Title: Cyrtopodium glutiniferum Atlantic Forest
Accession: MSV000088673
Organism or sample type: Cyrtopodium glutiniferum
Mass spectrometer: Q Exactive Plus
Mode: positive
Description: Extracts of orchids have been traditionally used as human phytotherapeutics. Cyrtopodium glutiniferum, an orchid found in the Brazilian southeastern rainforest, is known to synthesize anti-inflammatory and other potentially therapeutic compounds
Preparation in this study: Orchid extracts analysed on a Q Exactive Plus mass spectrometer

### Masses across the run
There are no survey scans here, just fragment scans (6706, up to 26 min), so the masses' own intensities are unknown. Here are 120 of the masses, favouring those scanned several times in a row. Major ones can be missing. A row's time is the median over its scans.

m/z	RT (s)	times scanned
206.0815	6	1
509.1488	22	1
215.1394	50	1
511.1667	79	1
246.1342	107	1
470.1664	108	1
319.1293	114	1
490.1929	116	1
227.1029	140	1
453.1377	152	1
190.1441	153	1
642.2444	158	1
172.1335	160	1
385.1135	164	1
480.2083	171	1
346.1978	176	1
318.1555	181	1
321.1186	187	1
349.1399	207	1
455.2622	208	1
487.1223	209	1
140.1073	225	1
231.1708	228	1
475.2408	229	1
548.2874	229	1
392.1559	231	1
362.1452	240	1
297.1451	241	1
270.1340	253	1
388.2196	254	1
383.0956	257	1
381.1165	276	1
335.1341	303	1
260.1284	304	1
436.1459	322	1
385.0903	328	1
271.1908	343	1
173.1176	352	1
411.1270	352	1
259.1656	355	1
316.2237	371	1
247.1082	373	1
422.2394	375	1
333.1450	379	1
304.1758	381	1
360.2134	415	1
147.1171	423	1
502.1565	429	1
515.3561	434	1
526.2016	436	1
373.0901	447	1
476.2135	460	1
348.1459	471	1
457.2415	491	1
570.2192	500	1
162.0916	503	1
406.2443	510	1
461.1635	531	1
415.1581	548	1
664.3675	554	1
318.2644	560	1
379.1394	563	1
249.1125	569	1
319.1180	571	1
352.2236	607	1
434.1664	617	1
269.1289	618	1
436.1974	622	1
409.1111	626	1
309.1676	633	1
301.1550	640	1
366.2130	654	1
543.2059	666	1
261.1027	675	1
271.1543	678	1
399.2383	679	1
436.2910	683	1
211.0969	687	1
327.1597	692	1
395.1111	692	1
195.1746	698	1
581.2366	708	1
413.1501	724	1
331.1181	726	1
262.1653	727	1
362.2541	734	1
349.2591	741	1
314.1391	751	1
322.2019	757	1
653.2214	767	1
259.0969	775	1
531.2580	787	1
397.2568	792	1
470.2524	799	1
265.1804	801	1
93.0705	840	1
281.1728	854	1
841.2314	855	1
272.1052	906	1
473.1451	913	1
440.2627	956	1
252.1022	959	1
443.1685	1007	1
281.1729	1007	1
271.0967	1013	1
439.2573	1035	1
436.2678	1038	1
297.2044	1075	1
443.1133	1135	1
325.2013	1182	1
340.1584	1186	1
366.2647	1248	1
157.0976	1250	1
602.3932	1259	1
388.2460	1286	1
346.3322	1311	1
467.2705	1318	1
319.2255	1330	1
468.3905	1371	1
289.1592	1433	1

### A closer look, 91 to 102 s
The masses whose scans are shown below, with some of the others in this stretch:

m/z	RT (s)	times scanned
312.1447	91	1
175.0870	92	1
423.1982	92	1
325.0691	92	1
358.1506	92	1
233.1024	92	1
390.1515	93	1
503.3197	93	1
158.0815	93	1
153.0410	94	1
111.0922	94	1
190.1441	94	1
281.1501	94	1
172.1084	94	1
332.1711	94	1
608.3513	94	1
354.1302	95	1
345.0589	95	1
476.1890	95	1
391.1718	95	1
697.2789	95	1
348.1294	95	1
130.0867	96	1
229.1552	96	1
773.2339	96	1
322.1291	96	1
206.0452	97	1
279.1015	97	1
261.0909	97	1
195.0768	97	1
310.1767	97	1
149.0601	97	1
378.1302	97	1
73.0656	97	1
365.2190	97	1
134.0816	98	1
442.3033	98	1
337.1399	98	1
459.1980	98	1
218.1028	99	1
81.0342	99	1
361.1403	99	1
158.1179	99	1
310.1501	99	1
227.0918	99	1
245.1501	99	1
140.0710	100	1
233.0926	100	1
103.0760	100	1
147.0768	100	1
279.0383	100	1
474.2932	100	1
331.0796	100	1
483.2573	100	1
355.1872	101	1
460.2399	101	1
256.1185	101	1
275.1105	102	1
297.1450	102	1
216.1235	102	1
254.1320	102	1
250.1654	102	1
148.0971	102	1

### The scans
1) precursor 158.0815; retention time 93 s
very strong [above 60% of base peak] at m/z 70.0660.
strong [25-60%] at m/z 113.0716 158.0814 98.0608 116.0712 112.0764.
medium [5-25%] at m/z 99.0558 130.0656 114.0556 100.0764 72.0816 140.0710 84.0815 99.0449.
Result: Composition C7H12NO3+; not identified further.
Peak formulas, by exact mass: 70.0660: C4H8N+ (C3H4O3 lost); 72.0816: C4H10N+ (C3H2O3 lost); 84.0815: C5H10N+ (C2H2O3 lost); 98.0608: C5H8NO+ (C2H4O2 lost); 99.0449: C5H7O2+ (C2H5NO lost); 100.0764: C5H10NO+ (C2H2O2 lost); 112.0764: C6H10NO+ (CH2O2 lost); 114.0556: C5H8NO2+ (C2H4O lost); 116.0712: C5H10NO2+ (C2H2O lost); 140.0710: C7H10NO2+ (H2O lost); 158.0814: precursor

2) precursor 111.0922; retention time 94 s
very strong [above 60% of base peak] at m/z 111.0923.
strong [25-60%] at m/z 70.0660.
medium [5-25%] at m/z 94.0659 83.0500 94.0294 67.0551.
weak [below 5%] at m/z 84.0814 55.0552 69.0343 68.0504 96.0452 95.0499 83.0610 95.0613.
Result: Composition C6H11N2+; not identified further.
Peak formulas, by exact mass: 55.0552: C4H7+ (C2H4N2 lost); 67.0551: C5H7+ (CH4N2 lost); 68.0504: C4H6N+ (C2H5N lost); 70.0660: C4H8N+ (C2H3N lost); 83.0610: C4H7N2+ (C2H4 lost); 84.0814: C5H10N+ (HCN lost); 94.0659: C6H8N+ (NH3 lost); 111.0923: precursor

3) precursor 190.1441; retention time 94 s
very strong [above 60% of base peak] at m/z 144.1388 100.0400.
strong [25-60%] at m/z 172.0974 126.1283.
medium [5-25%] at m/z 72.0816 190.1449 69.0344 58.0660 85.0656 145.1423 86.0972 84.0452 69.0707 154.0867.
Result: C9H20NO3+; most likely C9H19NO3 as [M+H]+. No structure assigned. Class: Carboxylic acids and derivatives.
Peak formulas, by exact mass: 58.0660: C3H8N+ (C6H12O3 lost); 69.0344: C4H5O+; 69.0707: C5H9+ (C4H11NO3 lost); 72.0816: C4H10N+ (C5H10O3 lost); 84.0452: C4H6NO+; 85.0656: C5H9O+ (C4H11NO2 lost); 86.0972: C5H12N+ (C4H8O3 lost); 100.0400: C4H6NO2+; 126.1283: C8H16N+ (CH2O2 + H2O lost); 144.1388: C8H18NO+ (CH2O2 lost); 190.1449: precursor
Ranked candidates for C9H19NO3 [M+H]+: CCC(C)C(NC(C)CO)C(=O)O, p=0.10; none of these, p=0.90

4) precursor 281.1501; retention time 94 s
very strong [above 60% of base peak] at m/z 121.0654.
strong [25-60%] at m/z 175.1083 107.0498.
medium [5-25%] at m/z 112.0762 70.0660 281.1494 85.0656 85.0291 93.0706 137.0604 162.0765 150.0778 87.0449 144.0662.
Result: C14H21N2O4+; most likely C14H20N2O4 as [M+H]+. No structure assigned.
Peak formulas, by exact mass: 70.0660: C4H8N+; 85.0291: C4H5O2+ (C10H16N2O2 lost); 85.0656: C5H9O+ (C9H12N2O3 lost); 87.0449: C4H7O2+ (C10H14N2O2 lost); 93.0706: C7H9+ (C7H12N2O4 lost); 107.0498: C7H7O+ (C7H14N2O3 lost); 112.0762: C6H10NO+ (C8H11NO3 lost); 121.0654: C8H9O+ (C6H12N2O3 lost); 137.0604: C8H9O2+ (C6H12N2O2 lost); 144.0662: C6H10NO3+ (C8H11NO lost); 150.0778: C5H12NO4+ (C9H9N lost); 162.0765: C6H12NO4+ (C8H9N lost); 175.1083: C7H15N2O3+ (C7H6O lost); 281.1494: precursor

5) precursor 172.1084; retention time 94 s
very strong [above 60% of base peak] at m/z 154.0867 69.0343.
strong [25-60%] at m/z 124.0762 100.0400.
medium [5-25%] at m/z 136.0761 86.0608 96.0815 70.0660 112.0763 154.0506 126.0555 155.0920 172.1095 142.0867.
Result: Composition C7H14N3O2+; not identified further.

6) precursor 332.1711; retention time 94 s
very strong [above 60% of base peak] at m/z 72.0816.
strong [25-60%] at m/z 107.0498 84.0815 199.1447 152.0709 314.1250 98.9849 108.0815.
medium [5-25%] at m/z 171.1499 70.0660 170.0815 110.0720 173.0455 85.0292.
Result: Best ion formula, uncertain: C15H26NO7+.
Peak formulas, by exact mass: 70.0660: C4H8N+; 72.0816: C4H10N+; 84.0815: C5H10N+; 85.0292: C4H5O2+; 107.0498: C7H7O+; 108.0815: C7H10N+; 152.0709: C8H10NO2+ (C7H16O5 lost); 170.0815: C8H12NO3+ (C7H14O4 lost); 173.0455: C7H9O5+ (C8H17NO2 lost)

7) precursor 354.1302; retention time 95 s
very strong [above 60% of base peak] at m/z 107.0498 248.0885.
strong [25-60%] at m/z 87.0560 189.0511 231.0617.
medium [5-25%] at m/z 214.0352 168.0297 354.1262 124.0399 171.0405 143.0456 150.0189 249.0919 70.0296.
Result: C15H20N3O7+; most likely C15H19N3O7 as [M+H]+. No structure assigned.
Peak formulas, by exact mass: 70.0296: C3H4NO+; 87.0560: C3H7N2O+; 107.0498: C7H7O+; 124.0399: C6H6NO2+; 143.0456: C5H7N2O3+; 150.0189: C7H4NO3+; 168.0297: C7H6NO4+ (C8H14N2O3 lost); 171.0405: C6H7N2O4+ (C9H13NO3 lost); 189.0511: C6H9N2O5+ (C9H11NO2 lost); 214.0352: C8H8NO6+ (C7H12N2O lost); 231.0617: C8H11N2O6+ (C7H9NO lost); 248.0885: C8H14N3O6+ (C7H6O lost)

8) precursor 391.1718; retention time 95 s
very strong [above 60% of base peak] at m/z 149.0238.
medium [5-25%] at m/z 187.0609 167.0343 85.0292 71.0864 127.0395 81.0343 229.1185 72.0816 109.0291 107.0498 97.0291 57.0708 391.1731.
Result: Level 4: C16H27N2O9+.
Peak formulas, by exact mass: 57.0708: C4H9+; 71.0864: C5H11+; 72.0816: C4H10N+; 81.0343: C5H5O+; 85.0292: C4H5O2+; 97.0291: C5H5O2+; 107.0498: C7H7O+; 109.0291: C6H5O2+; 127.0395: C6H7O3+; 149.0238: C8H5O3+; 167.0343: C8H7O4+; 187.0609: C8H11O5+; 391.1731: precursor

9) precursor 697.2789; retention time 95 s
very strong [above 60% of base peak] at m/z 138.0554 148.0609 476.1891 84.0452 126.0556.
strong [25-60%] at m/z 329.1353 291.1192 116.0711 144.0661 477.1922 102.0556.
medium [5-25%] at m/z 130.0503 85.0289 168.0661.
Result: C27H45N4O17+; most likely C27H44N4O17 as [M+H]+. No structure assigned.
Peak formulas, by exact mass: 84.0452: C4H6NO+; 85.0289: C4H5O2+; 102.0556: C4H8NO2+; 116.0711: C5H10NO2+; 126.0556: C6H8NO2+; 130.0503: C5H8NO3+; 138.0554: C7H8NO2+; 144.0661: C6H10NO3+; 148.0609: C5H10NO4+; 168.0661: C8H10NO3+; 329.1353: C14H21N2O7+; 476.1891: C19H30N3O11+
Ranked candidates for C27H44N4O17 [M+H]+: (NAG)(NAM)-Ae, CC(=O)NC1C(OC2C(CO)OC(O)C(NC(C)=O)C2OC(C)C(=O)NC(C)C(=O)NC(CCC(=O)O)C(=O)O)OC(CO)C(O)C1O, p=0.46; none of these, p=0.54

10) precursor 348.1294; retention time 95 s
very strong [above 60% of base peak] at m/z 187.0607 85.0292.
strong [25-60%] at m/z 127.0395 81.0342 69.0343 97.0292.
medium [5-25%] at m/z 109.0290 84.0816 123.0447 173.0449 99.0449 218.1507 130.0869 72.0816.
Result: Composition C14H22NO9+; not identified further.
Peak formulas, by exact mass: 69.0343: C4H5O+; 81.0342: C5H5O+; 85.0292: C4H5O2+; 97.0292: C5H5O2+; 99.0449: C5H7O2+; 109.0290: C6H5O2+; 123.0447: C7H7O2+; 127.0395: C6H7O3+; 173.0449: C7H9O5+ (C7H13NO4 lost); 187.0607: C8H11O5+ (C6H11NO4 lost)

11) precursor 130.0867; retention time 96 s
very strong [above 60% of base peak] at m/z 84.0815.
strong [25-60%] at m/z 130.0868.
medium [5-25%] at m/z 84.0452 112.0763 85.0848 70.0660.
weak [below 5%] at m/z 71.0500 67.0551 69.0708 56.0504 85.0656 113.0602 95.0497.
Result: C6H12NO2+; most likely C6H11NO2 as [M+H]+. No structure assigned. Class: Carboxylic acids and derivatives.
Peak formulas, by exact mass: 67.0551: C5H7+ (CH5NO2 lost); 70.0660: C4H8N+ (C2H4O2 lost); 71.0500: C4H7O+ (C2H5NO lost); 84.0452: C4H6NO+ (C2H6O lost); 84.0815: C5H10N+ (CH2O2 lost); 112.0763: C6H10NO+ (H2O lost); 130.0868: precursor
Ranked candidates for C6H11NO2 [M+H]+: Pipecolic acid, O=C(O)C1CCCCN1, p=0.30; none of these, p=0.70

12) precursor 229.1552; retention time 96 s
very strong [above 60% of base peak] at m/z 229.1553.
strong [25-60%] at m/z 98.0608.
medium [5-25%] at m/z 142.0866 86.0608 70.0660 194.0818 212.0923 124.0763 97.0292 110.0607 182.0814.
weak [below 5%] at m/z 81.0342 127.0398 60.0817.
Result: Best ion formula, uncertain: C11H21N2O3+.
Peak formulas, by exact mass: 60.0817: C3H10N+ (C8H11NO3 lost); 70.0660: C4H8N+ (C7H13NO3 lost); 81.0342: C5H5O+ (C6H16N2O2 lost); 86.0608: C4H8NO+ (C7H13NO2 lost); 97.0292: C5H5O2+ (C6H16N2O lost); 98.0608: C5H8NO+ (C6H13NO2 lost); 110.0607: C6H8NO+ (C5H13NO2 lost); 124.0763: C7H10NO+ (C4H11NO2 lost); 127.0398: C6H7O3+ (C5H14N2 lost); 142.0866: C7H12NO2+ (C4H9NO lost); 229.1553: precursor

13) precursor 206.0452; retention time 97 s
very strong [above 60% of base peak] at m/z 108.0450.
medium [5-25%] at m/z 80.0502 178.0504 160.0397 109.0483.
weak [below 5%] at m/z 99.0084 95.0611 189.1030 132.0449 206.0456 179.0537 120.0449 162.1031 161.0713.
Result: Composition C10H8NO4+; not identified further.
Peak formulas, by exact mass: 108.0450: C6H6NO+ (C4H2O3 lost); 160.0397: C9H6NO2+ (CH2O2 lost); 178.0504: C9H8NO3+ (CO lost); 206.0456: precursor

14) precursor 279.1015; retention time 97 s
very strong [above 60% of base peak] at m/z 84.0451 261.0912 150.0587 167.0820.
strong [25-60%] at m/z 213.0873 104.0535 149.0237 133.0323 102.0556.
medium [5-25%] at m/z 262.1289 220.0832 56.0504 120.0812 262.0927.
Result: Composition C10H19N2O5S+; not identified further. Class: Carboxylic acids and derivatives.
Peak formulas, by exact mass: 56.0504: C3H6N+; 84.0451: C4H6NO+ (C6H13NO4S lost); 102.0556: C4H8NO2+ (C6H11NO3S lost); 104.0535: C4H10NS+ (C6H9NO5 lost); 120.0812: C8H10N+; 133.0323: C5H9O2S+ (C5H10N2O3 lost); 149.0237: C8H5O3+; 150.0587: C5H12NO2S+ (C5H7NO3 lost); 167.0820: C8H11N2O2+; 213.0873: C9H13N2O4+; 261.0912: C10H17N2O4S+ (H2O lost)

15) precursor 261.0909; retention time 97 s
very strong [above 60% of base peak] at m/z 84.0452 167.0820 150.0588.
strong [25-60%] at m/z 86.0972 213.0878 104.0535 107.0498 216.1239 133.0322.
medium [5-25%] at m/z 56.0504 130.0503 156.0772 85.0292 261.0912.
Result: Composition C10H17N2O4S+; not identified further. Class: Carboxylic acids and derivatives.
Peak formulas, by exact mass: 56.0504: C3H6N+; 84.0452: C4H6NO+ (C6H11NO3S lost); 85.0292: C4H5O2+ (C6H12N2O2S lost); 86.0972: C5H12N+ (C5H5NO4S lost); 104.0535: C4H10NS+ (C6H7NO4 lost); 107.0498: C7H7O+ (C3H10N2O3S lost); 130.0503: C5H8NO3+ (C5H9NOS lost); 133.0322: C5H9O2S+ (C5H8N2O2 lost); 150.0588: C5H12NO2S+ (C5H5NO2 lost); 167.0820: C8H11N2O2+ (C2H6O2S lost); 213.0878: C9H13N2O4+ (CH4S lost); 261.0912: precursor

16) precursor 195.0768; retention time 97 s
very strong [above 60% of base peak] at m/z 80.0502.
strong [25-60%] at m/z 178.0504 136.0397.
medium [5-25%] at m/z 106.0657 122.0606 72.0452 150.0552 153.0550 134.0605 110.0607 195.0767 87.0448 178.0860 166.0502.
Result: Composition C9H11N2O3+; not identified further.
Peak formulas, by exact mass: 72.0452: C3H6NO+ (C6H5NO2 lost); 80.0502: C5H6N+ (C4H5NO3 lost); 87.0448: C4H7O2+ (C5H4N2O lost); 106.0657: C7H8N+ (C2H3NO3 lost); 110.0607: C6H8NO+ (C3H3NO2 lost); 122.0606: C7H8NO+ (C2H3NO2 lost); 134.0605: C8H8NO+ (CH3NO2 lost); 136.0397: C7H6NO2+ (C2H5NO lost); 150.0552: C8H8NO2+ (CH3NO lost); 153.0550: C8H9O3+ (CH2N2 lost); 166.0502: C8H8NO3+ (CH3N lost); 178.0504: C9H8NO3+ (NH3 lost); 195.0767: precursor

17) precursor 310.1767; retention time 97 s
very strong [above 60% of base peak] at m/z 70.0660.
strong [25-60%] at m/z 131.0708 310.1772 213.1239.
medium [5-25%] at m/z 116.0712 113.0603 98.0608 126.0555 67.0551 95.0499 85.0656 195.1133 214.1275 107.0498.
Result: C15H24N3O4+; most likely C15H23N3O4 as [M+H]+. No structure assigned. Class: Polypeptides.
Peak formulas, by exact mass: 67.0551: C5H7+; 70.0660: C4H8N+; 85.0656: C5H9O+; 95.0499: C6H7O+; 98.0608: C5H8NO+; 107.0498: C7H7O+; 113.0603: C6H9O2+ (C9H15N3O2 lost); 116.0712: C5H10NO2+ (C10H14N2O2 lost); 126.0555: C6H8NO2+ (C9H16N2O2 lost); 131.0708: C6H11O3+ (C9H13N3O lost); 195.1133: C10H15N2O2+ (C5H9NO2 lost); 213.1239: C10H17N2O3+ (C5H7NO lost); 310.1772: precursor
Ranked candidates for C15H23N3O4 [M+H]+: Pro-Pro-Pro, O=C(O)C1CCCN1C(=O)C1CCCN1C(=O)C1CCCN1, p=0.50; none of these, p=0.50

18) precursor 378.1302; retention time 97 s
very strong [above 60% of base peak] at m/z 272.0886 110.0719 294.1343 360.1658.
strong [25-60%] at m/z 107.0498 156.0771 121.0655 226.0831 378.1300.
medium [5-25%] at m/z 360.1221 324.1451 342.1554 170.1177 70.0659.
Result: C17H20N3O7+; most likely C17H19N3O7 as [M+H]+. No structure assigned.
Peak formulas, by exact mass: 70.0659: C4H8N+; 107.0498: C7H7O+; 110.0719: C5H8N3+; 121.0655: C8H9O+; 156.0771: C6H10N3O2+; 170.1177: C9H16NO2+; 226.0831: C9H12N3O4+ (C8H8O3 lost); 272.0886: C10H14N3O6+ (C7H6O lost); 294.1343: C15H20NO5+ (C2N2O2 lost); 378.1300: precursor

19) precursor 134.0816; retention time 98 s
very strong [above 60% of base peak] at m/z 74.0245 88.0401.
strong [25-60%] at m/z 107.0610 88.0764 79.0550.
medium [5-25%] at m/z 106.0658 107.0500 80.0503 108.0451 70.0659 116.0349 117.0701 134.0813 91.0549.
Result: C5H12NO3+; most likely C5H11NO3 as [M+H]+. No structure assigned. Class: Carboxylic acids and derivatives.
Peak formulas, by exact mass: 70.0659: C4H8N+ (CH2O2 + H2O lost); 74.0245: C2H4NO2+ (C3H8O lost); 80.0503: C5H6N+ (3 H2O lost); 88.0401: C3H6NO2+ (C2H6O lost); 88.0764: C4H10NO+ (CH2O2 lost); 134.0813: precursor

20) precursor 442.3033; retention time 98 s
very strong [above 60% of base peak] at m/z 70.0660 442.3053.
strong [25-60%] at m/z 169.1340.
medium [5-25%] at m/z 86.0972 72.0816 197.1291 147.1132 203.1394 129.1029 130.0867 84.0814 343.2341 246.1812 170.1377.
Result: C21H40N5O5+; most likely C21H39N5O5 as [M+H]+. No structure assigned. Class: Polypeptides.
Peak formulas, by exact mass: 70.0660: C4H8N+; 72.0816: C4H10N+; 84.0814: C5H10N+; 86.0972: C5H12N+; 129.1029: C6H13N2O+; 130.0867: C6H12NO2+; 147.1132: C6H15N2O2+; 169.1340: C9H17N2O+; 197.1291: C10H17N2O2+; 203.1394: C9H19N2O3+; 442.3053: precursor
Ranked candidates for C21H39N5O5 [M+H]+: CC(C)C(N)C(=O)N1CCCC1C(=O)NC(C(=O)NC(CCCCN)C(=O)O)C(C)C (in silico), p=0.15; none of these, p=0.85

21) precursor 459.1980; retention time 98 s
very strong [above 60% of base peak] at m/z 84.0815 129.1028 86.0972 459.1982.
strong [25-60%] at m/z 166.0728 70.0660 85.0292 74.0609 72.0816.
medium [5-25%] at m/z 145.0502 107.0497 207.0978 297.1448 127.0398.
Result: Losses from the precursor: C6H10O5 to 297.1448. Small ions: 166.0728 C6H8N5O+, 145.0502 C6H9O4+, 129.1028 C6H13N2O+, 127.0398 C6H7O3+, 107.0497 C7H7O+, 86.0972 C5H12N+, 85.0292 C4H5O2+, 84.0815 C5H10N+, 74.0609 C3H8NO+, 72.0816 C4H10N+, 70.0660 C4H8N+. Often a marker: 86.0972 (leucine or isoleucine immonium), 84.0815 (lysine or pipecolate immonium), 70.0660 (proline immonium); isomers are possible.

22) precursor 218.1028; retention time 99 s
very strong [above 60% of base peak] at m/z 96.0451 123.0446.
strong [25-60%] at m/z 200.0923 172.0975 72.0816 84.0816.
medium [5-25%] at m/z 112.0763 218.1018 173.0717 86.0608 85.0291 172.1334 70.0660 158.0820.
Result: C9H16NO5+; most likely C9H15NO5 as [M+H]+. No structure assigned.
Peak formulas, by exact mass: 70.0660: C4H8N+ (C5H8O5 lost); 72.0816: C4H10N+ (C5H6O5 lost); 84.0816: C5H10N+ (C4H6O5 lost); 85.0291: C4H5O2+ (C5H11NO3 lost); 86.0608: C4H8NO+ (C5H8O4 lost); 96.0451: C5H6NO+ (C4H10O4 lost); 112.0763: C6H10NO+ (C3H6O4 lost); 123.0446: C7H7O2+; 158.0820: C7H12NO3+ (C2H4O2 lost); 172.0975: C8H14NO3+ (CH2O2 lost); 200.0923: C9H14NO4+ (H2O lost); 218.1018: precursor

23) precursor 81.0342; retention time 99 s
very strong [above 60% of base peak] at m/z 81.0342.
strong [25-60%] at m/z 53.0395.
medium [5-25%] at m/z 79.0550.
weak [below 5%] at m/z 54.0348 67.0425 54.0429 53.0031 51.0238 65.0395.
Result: Best ion formula, uncertain: C5H5O+.
Peak formulas, by exact mass: 51.0238: C4H3+ (CH2O lost); 53.0031: C3HO+ (C2H4 lost); 53.0395: C4H5+ (CO lost); 81.0342: precursor

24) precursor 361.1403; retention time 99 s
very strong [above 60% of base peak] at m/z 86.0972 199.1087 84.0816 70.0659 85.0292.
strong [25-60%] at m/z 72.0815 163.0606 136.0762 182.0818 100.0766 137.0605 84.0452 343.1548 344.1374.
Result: Best ion formula, uncertain: C18H21N2O6+.
Peak formulas, by exact mass: 70.0659: C4H8N+; 72.0815: C4H10N+; 84.0452: C4H6NO+; 84.0816: C5H10N+; 85.0292: C4H5O2+; 86.0972: C5H12N+; 100.0766: C5H10NO+; 136.0762: C8H10NO+; 137.0605: C8H9O2+; 163.0606: C6H11O5+ (C12H10N2O lost); 182.0818: C9H12NO3+ (C9H9NO3 lost); 199.1087: C9H15N2O3+ (C9H6O3 lost)

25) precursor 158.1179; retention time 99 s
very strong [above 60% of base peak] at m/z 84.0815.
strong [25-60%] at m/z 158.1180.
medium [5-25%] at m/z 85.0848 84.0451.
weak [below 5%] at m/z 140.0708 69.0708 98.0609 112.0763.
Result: C8H16NO2+; most likely C8H15NO2 as [M+H]+. No structure assigned.
Peak formulas, by exact mass: 84.0451: C4H6NO+ (C4H10O lost); 84.0815: C5H10N+ (C3H6O2 lost); 158.1180: precursor

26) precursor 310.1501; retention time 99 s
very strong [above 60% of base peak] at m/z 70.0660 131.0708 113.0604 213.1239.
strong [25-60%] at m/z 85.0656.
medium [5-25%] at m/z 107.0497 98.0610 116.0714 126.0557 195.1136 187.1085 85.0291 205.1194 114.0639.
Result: Composition C12H24NO8+; not identified further.
Peak formulas, by exact mass: 85.0291: C4H5O2+; 85.0656: C5H9O+; 107.0497: C7H7O+; 113.0604: C6H9O2+ (C6H15NO6 lost); 131.0708: C6H11O3+ (C6H13NO5 lost)

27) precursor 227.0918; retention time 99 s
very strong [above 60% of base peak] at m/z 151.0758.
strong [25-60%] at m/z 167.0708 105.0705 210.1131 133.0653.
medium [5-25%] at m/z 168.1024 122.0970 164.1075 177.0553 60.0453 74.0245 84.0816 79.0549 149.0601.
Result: Losses from the precursor: C2H4O2 to 167.0708. Small ions: 164.1075 C10H14NO+, 122.0970 C8H12N+, 105.0705 C8H9+, 84.0816 C5H10N+, 79.0549 C6H7+, 74.0245 C2H4NO2+.

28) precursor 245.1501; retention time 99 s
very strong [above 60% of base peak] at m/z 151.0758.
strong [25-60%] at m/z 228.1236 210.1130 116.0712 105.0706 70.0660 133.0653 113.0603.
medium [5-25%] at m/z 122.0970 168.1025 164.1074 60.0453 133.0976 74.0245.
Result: Composition C11H21N2O4+; not identified further.
Peak formulas, by exact mass: 60.0453: C2H6NO+ (C9H15NO3 lost); 70.0660: C4H8N+ (C7H13NO4 lost); 74.0245: C2H4NO2+ (C9H17NO2 lost); 105.0706: C8H9+; 113.0603: C6H9O2+ (C5H12N2O2 lost); 116.0712: C5H10NO2+ (C6H11NO2 lost); 122.0970: C8H12N+ (C3H9NO4 lost); 133.0653: C9H9O+; 133.0976: C5H13N2O2+ (C6H8O2 lost); 151.0758: C9H11O2+; 164.1074: C10H14NO+; 168.1025: C9H14NO2+ (C2H7NO2 lost); 210.1130: C11H16NO3+ (H2O + NH3 lost); 228.1236: C11H18NO4+ (NH3 lost)

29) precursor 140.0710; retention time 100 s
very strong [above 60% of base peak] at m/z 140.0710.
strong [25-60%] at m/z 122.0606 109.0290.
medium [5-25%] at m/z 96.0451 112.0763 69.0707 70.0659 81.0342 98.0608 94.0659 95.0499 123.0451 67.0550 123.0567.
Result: Composition C7H10NO2+; not identified further.
Peak formulas, by exact mass: 67.0550: C5H7+ (C2H3NO2 lost); 69.0707: C5H9+ (C2HNO2 lost); 70.0659: C4H8N+ (C3H2O2 lost); 81.0342: C5H5O+ (C2H5NO lost); 94.0659: C6H8N+ (CH2O2 lost); 95.0499: C6H7O+ (CH3NO lost); 96.0451: C5H6NO+ (C2H4O lost); 98.0608: C5H8NO+ (C2H2O lost); 109.0290: C6H5O2+ (CH5N lost); 112.0763: C6H10NO+ (CO lost); 122.0606: C7H8NO+ (H2O lost); 123.0451: C7H7O2+ (NH3 lost); 140.0710: precursor

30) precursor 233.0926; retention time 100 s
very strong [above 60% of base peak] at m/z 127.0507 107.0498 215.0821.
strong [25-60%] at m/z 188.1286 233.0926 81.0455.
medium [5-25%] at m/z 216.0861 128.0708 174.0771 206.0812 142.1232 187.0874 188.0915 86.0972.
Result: C12H13N2O3+; most likely C12H12N2O3 as [M+H]+. No structure assigned.
Peak formulas, by exact mass: 81.0455: C4H5N2+ (C8H8O3 lost); 107.0498: C7H7O+ (C5H6N2O2 lost); 127.0507: C5H7N2O2+ (C7H6O lost); 128.0708: C6H10NO2+ (C6H3NO lost); 187.0874: C11H11N2O+ (CH2O2 lost); 215.0821: C12H11N2O2+ (H2O lost); 233.0926: precursor

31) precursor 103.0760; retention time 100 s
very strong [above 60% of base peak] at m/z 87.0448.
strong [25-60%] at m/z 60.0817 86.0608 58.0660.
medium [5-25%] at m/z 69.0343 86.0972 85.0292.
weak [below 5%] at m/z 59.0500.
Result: Best ion formula, uncertain: C5H11O2+. Much of the strong signal is not assigned to this ion.

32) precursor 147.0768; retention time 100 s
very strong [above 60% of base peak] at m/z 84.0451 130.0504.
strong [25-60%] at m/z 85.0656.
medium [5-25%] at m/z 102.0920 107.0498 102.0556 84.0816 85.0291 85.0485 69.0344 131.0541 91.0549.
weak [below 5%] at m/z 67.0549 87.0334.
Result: Composition C5H11N2O3+; not identified further.
Peak formulas, by exact mass: 69.0344: C4H5O+ (CH6N2O2 lost); 84.0451: C4H6NO+ (CH5NO2 lost); 85.0291: C4H5O2+ (CH6N2O lost); 102.0556: C4H8NO2+ (CH3NO lost); 130.0504: C5H8NO3+ (NH3 lost)

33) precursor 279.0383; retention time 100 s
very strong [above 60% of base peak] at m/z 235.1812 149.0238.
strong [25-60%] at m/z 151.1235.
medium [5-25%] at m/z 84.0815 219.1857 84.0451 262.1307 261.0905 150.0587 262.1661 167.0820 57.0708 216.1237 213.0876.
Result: Small ions: 167.0820 C8H11N2O2+, 149.0238 C8H5O3+, 84.0815 C5H10N+, 84.0451 C4H6NO+. Often a marker: 149.0238 (phthalate), 84.0815 (lysine or pipecolate immonium); isomers are possible.

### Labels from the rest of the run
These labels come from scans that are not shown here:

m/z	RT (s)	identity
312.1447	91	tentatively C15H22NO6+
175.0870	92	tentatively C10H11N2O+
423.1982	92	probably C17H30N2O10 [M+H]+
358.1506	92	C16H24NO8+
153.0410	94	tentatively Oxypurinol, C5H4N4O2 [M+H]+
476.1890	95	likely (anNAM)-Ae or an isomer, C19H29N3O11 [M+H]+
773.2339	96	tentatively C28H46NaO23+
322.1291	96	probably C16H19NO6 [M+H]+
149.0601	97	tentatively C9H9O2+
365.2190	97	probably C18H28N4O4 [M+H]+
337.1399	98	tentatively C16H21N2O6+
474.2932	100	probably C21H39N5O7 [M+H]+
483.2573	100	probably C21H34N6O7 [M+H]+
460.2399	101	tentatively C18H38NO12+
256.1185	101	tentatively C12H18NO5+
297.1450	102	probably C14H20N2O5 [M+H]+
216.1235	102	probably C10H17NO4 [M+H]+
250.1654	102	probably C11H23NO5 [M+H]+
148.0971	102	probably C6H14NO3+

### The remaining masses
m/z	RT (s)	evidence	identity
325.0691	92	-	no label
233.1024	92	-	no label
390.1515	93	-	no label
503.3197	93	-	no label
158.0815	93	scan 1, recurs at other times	C7H12NO3+ (perhaps background, or a peak's tail)
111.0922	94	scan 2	C6H11N2+
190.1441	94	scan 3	probably C9H19NO3 [M+H]+
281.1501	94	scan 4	probably C14H20N2O4 [M+H]+
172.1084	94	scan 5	probably C7H14N3O2+
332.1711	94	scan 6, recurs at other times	tentatively C15H26NO7+ (perhaps background, or a peak's tail)
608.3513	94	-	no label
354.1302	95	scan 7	probably C15H19N3O7 [M+H]+
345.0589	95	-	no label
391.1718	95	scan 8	C16H27N2O9+
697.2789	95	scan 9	probably C27H44N4O17 [M+H]+
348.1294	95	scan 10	C14H22NO9+
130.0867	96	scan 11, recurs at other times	probably C6H11NO2 [M+H]+ (perhaps background, or a peak's tail)
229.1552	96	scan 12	tentatively C11H21N2O3+
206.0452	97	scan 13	C10H8NO4+
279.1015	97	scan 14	C10H19N2O5S+
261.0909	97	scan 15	C10H17N2O4S+
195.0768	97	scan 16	C9H11N2O3+
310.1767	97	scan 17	probably C15H23N3O4 [M+H]+
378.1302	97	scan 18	probably C17H19N3O7 [M+H]+
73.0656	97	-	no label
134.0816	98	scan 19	probably C5H11NO3 [M+H]+
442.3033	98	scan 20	probably C21H39N5O5 [M+H]+
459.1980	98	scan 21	no label
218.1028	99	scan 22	probably C9H15NO5 [M+H]+
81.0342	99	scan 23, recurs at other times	tentatively C5H5O+ (perhaps background, or a peak's tail)
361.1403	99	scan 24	tentatively C18H21N2O6+
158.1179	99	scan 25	probably C8H15NO2 [M+H]+
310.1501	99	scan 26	C12H24NO8+
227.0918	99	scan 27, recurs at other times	no label (perhaps background, or a peak's tail)
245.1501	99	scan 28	C11H21N2O4+
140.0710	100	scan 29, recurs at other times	C7H10NO2+ (perhaps background, or a peak's tail)
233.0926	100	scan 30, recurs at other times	probably C12H12N2O3 [M+H]+ (perhaps background, or a peak's tail)
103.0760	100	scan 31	tentatively C5H11O2+ (the spectrum may be mixed)
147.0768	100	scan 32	C5H11N2O3+
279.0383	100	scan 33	no label
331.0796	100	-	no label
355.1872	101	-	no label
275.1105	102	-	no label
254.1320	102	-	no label